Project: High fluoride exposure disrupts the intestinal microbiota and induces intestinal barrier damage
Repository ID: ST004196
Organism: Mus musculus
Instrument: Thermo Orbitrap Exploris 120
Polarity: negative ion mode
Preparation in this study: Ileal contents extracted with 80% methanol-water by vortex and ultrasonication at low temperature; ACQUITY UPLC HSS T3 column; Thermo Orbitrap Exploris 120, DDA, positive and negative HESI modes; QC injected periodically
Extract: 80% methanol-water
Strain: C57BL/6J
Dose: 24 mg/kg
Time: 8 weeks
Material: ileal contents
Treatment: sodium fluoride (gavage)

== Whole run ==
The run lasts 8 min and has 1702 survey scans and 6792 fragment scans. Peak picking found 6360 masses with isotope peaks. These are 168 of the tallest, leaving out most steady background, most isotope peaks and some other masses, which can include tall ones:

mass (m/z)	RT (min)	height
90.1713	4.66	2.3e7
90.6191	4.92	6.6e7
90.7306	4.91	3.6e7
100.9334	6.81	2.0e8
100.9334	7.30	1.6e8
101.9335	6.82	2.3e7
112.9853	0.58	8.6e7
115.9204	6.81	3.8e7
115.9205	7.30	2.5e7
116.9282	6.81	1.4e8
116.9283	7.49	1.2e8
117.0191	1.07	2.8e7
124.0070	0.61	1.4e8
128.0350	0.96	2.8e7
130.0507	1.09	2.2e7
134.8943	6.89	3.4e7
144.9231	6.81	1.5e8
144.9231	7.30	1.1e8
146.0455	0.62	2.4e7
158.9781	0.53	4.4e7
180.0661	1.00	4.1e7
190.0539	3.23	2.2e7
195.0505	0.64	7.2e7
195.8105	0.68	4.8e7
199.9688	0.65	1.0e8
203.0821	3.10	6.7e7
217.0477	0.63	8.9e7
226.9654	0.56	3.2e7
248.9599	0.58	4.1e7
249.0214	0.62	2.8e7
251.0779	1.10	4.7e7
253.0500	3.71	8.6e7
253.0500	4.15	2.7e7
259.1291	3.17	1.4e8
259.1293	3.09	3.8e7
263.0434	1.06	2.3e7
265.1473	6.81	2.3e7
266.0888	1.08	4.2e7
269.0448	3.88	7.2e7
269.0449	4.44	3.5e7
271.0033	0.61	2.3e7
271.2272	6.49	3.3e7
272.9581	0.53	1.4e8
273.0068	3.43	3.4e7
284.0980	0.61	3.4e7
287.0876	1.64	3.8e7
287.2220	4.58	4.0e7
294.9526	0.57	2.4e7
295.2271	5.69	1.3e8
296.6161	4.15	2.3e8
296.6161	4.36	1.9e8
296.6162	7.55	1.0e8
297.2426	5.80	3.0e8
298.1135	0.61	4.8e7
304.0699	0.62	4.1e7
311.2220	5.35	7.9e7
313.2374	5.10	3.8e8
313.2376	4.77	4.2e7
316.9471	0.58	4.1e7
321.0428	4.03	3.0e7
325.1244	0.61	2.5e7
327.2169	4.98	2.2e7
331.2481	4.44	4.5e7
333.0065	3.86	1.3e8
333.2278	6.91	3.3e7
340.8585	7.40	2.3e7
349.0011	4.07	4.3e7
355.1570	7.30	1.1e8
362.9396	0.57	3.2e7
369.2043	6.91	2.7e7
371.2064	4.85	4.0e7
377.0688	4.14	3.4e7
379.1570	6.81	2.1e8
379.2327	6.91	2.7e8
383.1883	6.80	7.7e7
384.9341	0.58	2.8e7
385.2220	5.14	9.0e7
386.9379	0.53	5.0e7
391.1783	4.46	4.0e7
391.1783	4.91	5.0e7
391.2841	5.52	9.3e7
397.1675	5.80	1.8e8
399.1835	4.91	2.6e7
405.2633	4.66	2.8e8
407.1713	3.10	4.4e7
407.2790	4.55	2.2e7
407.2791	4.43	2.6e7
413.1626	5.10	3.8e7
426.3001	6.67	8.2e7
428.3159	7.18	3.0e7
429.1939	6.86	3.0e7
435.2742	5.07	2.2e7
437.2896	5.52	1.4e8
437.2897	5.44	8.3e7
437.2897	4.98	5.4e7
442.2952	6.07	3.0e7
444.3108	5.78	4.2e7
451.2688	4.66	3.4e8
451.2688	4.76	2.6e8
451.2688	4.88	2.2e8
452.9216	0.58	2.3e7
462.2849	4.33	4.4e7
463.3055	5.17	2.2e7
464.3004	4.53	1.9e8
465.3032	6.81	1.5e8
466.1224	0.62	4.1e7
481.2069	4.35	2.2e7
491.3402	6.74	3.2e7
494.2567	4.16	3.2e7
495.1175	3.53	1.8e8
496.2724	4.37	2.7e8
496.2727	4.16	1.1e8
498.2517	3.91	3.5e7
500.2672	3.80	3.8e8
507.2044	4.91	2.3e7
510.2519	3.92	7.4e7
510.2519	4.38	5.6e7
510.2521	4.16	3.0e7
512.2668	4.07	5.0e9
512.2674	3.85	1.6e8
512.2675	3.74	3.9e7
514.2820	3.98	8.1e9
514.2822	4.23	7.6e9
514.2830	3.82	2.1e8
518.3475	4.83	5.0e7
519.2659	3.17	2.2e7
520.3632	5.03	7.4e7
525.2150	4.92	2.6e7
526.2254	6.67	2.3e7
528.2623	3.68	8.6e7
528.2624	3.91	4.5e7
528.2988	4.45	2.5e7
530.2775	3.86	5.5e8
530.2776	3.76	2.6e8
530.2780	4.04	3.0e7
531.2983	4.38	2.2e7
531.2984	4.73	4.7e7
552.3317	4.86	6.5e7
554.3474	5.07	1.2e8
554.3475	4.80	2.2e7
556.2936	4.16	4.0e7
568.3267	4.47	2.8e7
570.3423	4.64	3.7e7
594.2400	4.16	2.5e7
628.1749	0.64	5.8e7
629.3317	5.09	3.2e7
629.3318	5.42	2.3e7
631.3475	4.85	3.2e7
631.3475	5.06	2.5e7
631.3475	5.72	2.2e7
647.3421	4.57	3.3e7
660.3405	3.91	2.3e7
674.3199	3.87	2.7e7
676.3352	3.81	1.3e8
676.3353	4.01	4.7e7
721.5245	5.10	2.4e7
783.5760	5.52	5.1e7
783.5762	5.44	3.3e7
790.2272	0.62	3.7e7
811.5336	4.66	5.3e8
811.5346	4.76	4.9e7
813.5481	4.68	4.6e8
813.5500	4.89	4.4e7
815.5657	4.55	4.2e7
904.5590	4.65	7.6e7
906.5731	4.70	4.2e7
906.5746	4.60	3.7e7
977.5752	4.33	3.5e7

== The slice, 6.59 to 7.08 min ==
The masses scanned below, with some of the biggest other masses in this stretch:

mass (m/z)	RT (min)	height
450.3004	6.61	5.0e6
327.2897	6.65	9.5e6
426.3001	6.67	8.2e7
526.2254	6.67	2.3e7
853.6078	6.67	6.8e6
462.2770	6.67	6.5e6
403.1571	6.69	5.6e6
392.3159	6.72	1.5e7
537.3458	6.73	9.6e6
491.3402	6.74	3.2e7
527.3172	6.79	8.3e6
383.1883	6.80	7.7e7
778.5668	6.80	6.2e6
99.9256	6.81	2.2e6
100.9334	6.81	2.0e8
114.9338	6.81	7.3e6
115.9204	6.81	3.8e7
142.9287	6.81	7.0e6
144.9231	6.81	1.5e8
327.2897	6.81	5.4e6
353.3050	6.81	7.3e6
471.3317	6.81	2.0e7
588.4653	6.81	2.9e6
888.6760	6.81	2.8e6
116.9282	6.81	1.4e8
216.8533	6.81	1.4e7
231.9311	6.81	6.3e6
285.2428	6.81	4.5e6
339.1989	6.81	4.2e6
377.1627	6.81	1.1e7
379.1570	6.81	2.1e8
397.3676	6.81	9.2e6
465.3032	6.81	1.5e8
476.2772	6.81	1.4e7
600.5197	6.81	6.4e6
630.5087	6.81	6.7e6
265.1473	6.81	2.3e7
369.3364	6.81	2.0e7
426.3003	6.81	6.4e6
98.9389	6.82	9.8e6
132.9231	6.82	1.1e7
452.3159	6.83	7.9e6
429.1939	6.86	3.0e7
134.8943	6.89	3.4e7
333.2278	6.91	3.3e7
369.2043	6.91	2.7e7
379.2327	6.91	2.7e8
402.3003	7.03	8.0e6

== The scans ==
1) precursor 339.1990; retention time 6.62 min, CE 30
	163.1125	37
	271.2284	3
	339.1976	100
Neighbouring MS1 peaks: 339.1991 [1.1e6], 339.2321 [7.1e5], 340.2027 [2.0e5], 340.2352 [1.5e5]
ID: Tentative composition C19H31O3S-.
Fragment ions:
  163.1125 C11H15O-
  339.1976 C19H31O3S- (precursor)

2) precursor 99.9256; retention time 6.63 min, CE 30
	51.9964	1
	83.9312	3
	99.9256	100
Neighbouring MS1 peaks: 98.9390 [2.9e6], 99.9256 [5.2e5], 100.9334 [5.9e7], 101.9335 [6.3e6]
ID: Reads as inorganic or metal-containing ion. A better scan would help confirm this.

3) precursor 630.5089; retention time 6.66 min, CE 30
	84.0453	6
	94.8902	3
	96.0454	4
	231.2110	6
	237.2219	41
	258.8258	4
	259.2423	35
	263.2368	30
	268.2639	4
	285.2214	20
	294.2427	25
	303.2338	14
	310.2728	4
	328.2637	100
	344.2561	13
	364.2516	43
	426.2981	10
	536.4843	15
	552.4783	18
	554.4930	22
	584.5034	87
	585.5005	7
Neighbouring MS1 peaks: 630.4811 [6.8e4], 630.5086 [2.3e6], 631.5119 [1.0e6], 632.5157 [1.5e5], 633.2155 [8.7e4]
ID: Composition C39H68NO5-; not identified further. Likely class: Sphingolipids.
Fragment ions:
  84.0453 C4H6NO-
  231.2110 C17H27-
  237.2219 C16H29O-
  259.2423 C19H31-
  263.2368 C18H31O-
  268.2639 C17H34NO-
  285.2214 C20H29O-
  294.2427 C18H32NO2-
  328.2637 C22H34NO-
  552.4783 C37H62NO2- (C2H6O3 lost)
  554.4930 C37H64NO2- (C2H4O3 lost)
  584.5034 C38H66NO3- (CH2O2 lost)

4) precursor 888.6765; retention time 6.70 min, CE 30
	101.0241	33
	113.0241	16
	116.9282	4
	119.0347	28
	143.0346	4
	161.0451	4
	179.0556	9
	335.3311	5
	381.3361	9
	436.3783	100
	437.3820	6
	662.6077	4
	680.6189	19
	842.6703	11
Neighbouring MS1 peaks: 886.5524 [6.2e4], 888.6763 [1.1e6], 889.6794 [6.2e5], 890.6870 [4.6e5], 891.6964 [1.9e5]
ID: Composition C49H94NO12-; not identified further.
Fragment ions:
  101.0241 C4H5O3-
  113.0241 C5H5O3-
  119.0347 C4H7O4-
  161.0451 C6H9O5-
  179.0556 C6H11O6-
  335.3311 C23H43O-
  381.3361 C24H45O3-
  436.3783 C27H50NO3-
  680.6189 C42H82NO5-
  842.6703 C48H92NO10- (CH2O2 lost)

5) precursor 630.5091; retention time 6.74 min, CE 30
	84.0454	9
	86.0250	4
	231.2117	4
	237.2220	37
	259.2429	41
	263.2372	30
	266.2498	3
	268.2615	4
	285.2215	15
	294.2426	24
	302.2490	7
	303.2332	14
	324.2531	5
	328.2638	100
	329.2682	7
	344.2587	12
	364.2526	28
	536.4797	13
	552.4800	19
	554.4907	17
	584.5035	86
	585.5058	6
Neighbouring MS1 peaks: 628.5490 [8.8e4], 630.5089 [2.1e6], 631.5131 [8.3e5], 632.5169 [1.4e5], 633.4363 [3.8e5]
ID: Composition C39H68NO5-; not identified further. Likely class: Sphingolipids.
Fragment ions:
  84.0454 C4H6NO-
  86.0250 C3H4NO2-
  237.2220 C16H29O-
  259.2429 C19H31-
  263.2372 C18H31O-
  285.2215 C20H29O-
  294.2426 C18H32NO2-
  302.2490 C20H32NO-
  303.2332 C20H31O2-
  324.2531 C19H34NO3-
  328.2638 C22H34NO-
  344.2587 C22H34NO2-
  584.5035 C38H66NO3- (CH2O2 lost)

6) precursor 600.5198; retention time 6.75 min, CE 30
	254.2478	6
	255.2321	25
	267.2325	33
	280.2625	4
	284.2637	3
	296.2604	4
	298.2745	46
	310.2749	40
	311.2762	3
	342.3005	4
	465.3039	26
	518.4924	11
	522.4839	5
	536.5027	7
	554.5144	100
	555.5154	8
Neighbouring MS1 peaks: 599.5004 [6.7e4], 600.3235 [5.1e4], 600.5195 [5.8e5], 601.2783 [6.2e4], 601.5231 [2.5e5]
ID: Composition C35H70NO6-; not identified further. Likely class: Sphingolipids.
Fragment ions:
  254.2478 C16H32NO-
  255.2321 C16H31O2-
  267.2325 C17H31O2-
  298.2745 C18H36NO2-
  310.2749 C19H36NO2-
  518.4924 C34H64NO2-
  536.5027 C34H66NO3- (CH2O2 + H2O lost)
  554.5144 C34H68NO4- (CH2O2 lost)

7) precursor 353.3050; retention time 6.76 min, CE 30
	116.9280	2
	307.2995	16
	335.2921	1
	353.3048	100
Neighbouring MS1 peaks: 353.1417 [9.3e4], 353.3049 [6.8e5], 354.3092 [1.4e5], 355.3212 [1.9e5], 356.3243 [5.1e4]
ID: Composition C22H41O3-; not identified further. Likely class: Fatty Acyls.
Fragment ions:
  307.2995 C21H39O- (CH2O2 lost)
  353.3048 C22H41O3- (precursor)

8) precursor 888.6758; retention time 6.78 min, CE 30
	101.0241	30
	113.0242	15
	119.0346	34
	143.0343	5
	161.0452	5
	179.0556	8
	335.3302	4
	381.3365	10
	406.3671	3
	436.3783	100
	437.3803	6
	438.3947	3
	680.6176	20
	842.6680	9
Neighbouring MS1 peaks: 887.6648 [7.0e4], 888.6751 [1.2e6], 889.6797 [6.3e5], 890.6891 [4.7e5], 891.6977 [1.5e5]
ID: Composition C49H94NO12-; not identified further.
Fragment ions:
  101.0241 C4H5O3-
  113.0242 C5H5O3-
  119.0346 C4H7O4-
  143.0343 C6H7O4-
  161.0452 C6H9O5-
  179.0556 C6H11O6-
  381.3365 C24H45O3-
  436.3783 C27H50NO3-
  680.6176 C42H82NO5-

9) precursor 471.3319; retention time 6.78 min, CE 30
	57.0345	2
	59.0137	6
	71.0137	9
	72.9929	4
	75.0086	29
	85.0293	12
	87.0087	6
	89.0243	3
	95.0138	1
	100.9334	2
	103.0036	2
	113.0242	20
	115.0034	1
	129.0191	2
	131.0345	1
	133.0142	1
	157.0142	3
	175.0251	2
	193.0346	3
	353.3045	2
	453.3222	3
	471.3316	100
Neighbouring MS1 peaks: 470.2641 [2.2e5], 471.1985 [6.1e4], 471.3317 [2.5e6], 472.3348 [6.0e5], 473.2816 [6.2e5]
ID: Tentative composition C26H47O7-.
Fragment ions:
  57.0345 C3H5O-
  59.0137 C2H3O2-
  71.0137 C3H3O2-
  72.9929 C2HO3-
  75.0086 C2H3O3-
  85.0293 C4H5O2-
  87.0087 C3H3O3-
  89.0243 C3H5O3-
  95.0138 C5H3O2-
  103.0036 C3H3O4-
  113.0242 C5H5O3-
  115.0034 C4H3O4-
  129.0191 C5H5O4-
  131.0345 C5H7O4-
  133.0142 C4H5O5-
  157.0142 C6H5O5-
  175.0251 C6H7O6-
  193.0346 C6H9O7-
  353.3045 C22H41O3-
  453.3222 C26H45O6- (H2O lost)
  471.3316 C26H47O7- (precursor)

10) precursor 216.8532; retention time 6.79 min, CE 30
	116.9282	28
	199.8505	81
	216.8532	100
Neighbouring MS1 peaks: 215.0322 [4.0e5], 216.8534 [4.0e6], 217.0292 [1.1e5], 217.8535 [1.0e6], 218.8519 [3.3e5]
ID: Reads as inorganic or metal-containing ion.

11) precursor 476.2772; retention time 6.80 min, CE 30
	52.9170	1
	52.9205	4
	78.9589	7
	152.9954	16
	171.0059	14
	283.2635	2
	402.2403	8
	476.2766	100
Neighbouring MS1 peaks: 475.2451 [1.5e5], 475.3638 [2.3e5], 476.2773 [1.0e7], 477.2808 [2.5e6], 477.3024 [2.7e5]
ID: Composition C23H43NO7P-; not identified further. Likely class: Glycerophospholipids.
Fragment ions:
  78.9589 O3P-
  152.9954 C3H6O5P-
  171.0059 C3H8O6P-
  283.2635 C18H35O2-
  402.2403 C20H37NO5P- (C3H6O2 lost)
  476.2766 C23H43NO7P- (precursor)

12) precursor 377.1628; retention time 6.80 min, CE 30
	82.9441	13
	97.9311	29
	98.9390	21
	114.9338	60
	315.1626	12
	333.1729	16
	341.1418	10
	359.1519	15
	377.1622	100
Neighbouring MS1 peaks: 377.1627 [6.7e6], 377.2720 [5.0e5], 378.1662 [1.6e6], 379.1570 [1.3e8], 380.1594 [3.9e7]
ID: Losses from the precursor: H2O to 359.1519, 2 H2O to 341.1418, CO2 to 333.1729. No confident formula. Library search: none.

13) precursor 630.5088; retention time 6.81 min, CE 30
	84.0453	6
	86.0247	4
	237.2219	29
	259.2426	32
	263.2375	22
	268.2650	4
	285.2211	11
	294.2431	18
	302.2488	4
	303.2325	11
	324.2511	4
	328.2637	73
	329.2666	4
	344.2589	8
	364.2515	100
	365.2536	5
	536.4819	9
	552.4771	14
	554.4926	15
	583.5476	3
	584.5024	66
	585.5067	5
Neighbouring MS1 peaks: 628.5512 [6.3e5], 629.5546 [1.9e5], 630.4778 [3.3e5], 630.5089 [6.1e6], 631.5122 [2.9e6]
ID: Composition C39H68NO5-; not identified further. Likely class: Sphingolipids.
Fragment ions:
  84.0453 C4H6NO-
  86.0247 C3H4NO2-
  237.2219 C16H29O-
  259.2426 C19H31-
  263.2375 C18H31O-
  285.2211 C20H29O-
  294.2431 C18H32NO2-
  302.2488 C20H32NO-
  303.2325 C20H31O2-
  328.2637 C22H34NO-
  344.2589 C22H34NO2-
  536.4819 C37H62NO- (C2H6O4 lost)
  552.4771 C37H62NO2- (C2H6O3 lost)
  554.4926 C37H64NO2- (C2H4O3 lost)
  584.5024 C38H66NO3- (CH2O2 lost)

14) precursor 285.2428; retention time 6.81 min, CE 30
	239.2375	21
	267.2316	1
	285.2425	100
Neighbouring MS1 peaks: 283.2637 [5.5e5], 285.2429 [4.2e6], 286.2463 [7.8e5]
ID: Composition C17H33O3-; not identified further. Likely class: Fatty Acyls.
Fragment ions:
  239.2375 C16H31O- (CH2O2 lost)
  285.2425 C17H33O3- (precursor)

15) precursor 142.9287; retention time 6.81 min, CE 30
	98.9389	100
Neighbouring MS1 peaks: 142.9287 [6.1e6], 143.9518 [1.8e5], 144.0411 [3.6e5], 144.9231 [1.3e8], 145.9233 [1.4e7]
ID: Reads as inorganic or metal-containing ion. A better scan would help confirm this.

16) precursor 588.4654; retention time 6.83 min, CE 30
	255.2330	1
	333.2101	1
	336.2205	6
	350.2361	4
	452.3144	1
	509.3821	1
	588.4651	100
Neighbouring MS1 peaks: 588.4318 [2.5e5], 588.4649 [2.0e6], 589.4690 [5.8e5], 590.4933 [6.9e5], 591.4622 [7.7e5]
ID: Formula candidates: C33H66NO5S-, score 0.25. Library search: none.

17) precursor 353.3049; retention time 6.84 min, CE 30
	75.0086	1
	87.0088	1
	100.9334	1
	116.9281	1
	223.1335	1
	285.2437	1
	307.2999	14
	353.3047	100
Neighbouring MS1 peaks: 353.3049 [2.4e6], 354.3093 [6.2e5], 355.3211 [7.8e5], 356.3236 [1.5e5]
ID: Composition C22H41O3-; not identified further. Likely class: Fatty Acyls.
Fragment ions:
  87.0088 C3H3O3-
  307.2999 C21H39O- (CH2O2 lost)
  353.3047 C22H41O3- (precursor)

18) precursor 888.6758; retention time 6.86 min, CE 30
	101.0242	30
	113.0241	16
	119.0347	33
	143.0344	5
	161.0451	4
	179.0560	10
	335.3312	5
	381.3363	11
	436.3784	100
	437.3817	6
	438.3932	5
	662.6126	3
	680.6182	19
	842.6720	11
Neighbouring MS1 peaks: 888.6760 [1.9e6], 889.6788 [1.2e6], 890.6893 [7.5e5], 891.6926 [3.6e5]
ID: Composition C49H94NO12-; not identified further.
Fragment ions:
  101.0242 C4H5O3-
  113.0241 C5H5O3-
  119.0347 C4H7O4-
  143.0344 C6H7O4-
  161.0451 C6H9O5-
  179.0560 C6H11O6-
  335.3312 C23H43O-
  381.3363 C24H45O3-
  436.3784 C27H50NO3-
  438.3932 C27H52NO3-
  680.6182 C42H82NO5-
  842.6720 C48H92NO10- (CH2O2 lost)

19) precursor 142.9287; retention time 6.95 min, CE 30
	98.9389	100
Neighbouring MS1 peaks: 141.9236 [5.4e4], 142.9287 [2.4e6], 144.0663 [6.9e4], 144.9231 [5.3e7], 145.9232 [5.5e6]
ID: Reads as inorganic or metal-containing ion. A better scan would help confirm this.

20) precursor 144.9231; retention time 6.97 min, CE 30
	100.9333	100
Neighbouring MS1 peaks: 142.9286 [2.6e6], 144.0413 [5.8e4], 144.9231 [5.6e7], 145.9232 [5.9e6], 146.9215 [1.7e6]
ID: Reads as inorganic or metal-containing ion. A better scan would help confirm this.

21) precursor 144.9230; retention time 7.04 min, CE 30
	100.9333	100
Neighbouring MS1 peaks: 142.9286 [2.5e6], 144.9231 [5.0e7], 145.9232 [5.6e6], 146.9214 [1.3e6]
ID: Reads as inorganic or metal-containing ion. A better scan would help confirm this.

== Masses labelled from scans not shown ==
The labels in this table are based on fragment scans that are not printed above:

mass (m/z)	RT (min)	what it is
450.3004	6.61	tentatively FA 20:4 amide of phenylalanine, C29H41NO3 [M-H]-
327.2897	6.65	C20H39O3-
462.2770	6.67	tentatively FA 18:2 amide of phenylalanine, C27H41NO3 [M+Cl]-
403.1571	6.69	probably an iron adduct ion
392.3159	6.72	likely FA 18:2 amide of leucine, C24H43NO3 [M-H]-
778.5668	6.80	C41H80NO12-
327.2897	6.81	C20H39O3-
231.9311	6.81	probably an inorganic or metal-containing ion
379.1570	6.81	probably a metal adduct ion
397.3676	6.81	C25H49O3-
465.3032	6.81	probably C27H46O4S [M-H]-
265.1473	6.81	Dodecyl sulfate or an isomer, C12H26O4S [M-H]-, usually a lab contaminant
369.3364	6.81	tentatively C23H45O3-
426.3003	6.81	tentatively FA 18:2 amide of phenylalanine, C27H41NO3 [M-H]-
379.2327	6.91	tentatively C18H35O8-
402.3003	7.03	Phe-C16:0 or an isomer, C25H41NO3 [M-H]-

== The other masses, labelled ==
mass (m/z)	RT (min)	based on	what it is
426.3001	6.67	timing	probably [M-H]- of the molecule that gives 462.2770 (tentatively FA 18:2 amide of phenylalanine)
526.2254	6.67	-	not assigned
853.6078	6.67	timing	probably [2M-H]- of the molecule that gives 462.2770 (tentatively FA 18:2 amide of phenylalanine)
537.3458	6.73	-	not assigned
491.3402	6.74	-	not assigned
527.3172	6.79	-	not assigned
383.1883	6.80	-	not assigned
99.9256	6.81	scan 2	probably an inorganic or metal-containing ion
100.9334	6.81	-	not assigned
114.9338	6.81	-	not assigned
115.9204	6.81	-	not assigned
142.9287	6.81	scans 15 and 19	probably an inorganic or metal-containing ion
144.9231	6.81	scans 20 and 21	probably an inorganic or metal-containing ion
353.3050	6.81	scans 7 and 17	C22H41O3-
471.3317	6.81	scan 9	tentatively C26H47O7-
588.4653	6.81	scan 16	not assigned
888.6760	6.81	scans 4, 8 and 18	C49H94NO12-
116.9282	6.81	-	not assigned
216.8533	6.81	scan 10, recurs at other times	probably an inorganic or metal-containing ion (perhaps background, or a peak's tail)
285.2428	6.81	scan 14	C17H33O3-
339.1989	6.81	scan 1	tentatively C19H31O3S-
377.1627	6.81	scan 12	not assigned
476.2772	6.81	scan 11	C23H43NO7P-
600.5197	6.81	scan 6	C35H70NO6-
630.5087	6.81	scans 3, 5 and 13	C39H68NO5-
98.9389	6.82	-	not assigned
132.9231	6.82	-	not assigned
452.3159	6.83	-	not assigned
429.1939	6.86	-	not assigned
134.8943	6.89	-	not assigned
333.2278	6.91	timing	probably [M-H]- of the molecule that gives 379.2327 (tentatively C17H34O6)
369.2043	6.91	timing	probably [M+Cl]- of the molecule that gives 379.2327 (tentatively C17H34O6)

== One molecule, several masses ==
- At 6.67 min, 3 masses probably come from one molecule, tentatively FA 18:2 amide of phenylalanine (C27H41NO3): 462.2770 [M+Cl]-, 426.3001 [M-H]- and 853.6078 [2M-H]-.
- At 6.91 min, 3 masses probably come from one molecule, C17H34O6: 379.2327 [M+HCOO]-, 333.2278 [M-H]- and 369.2043 [M+Cl]-.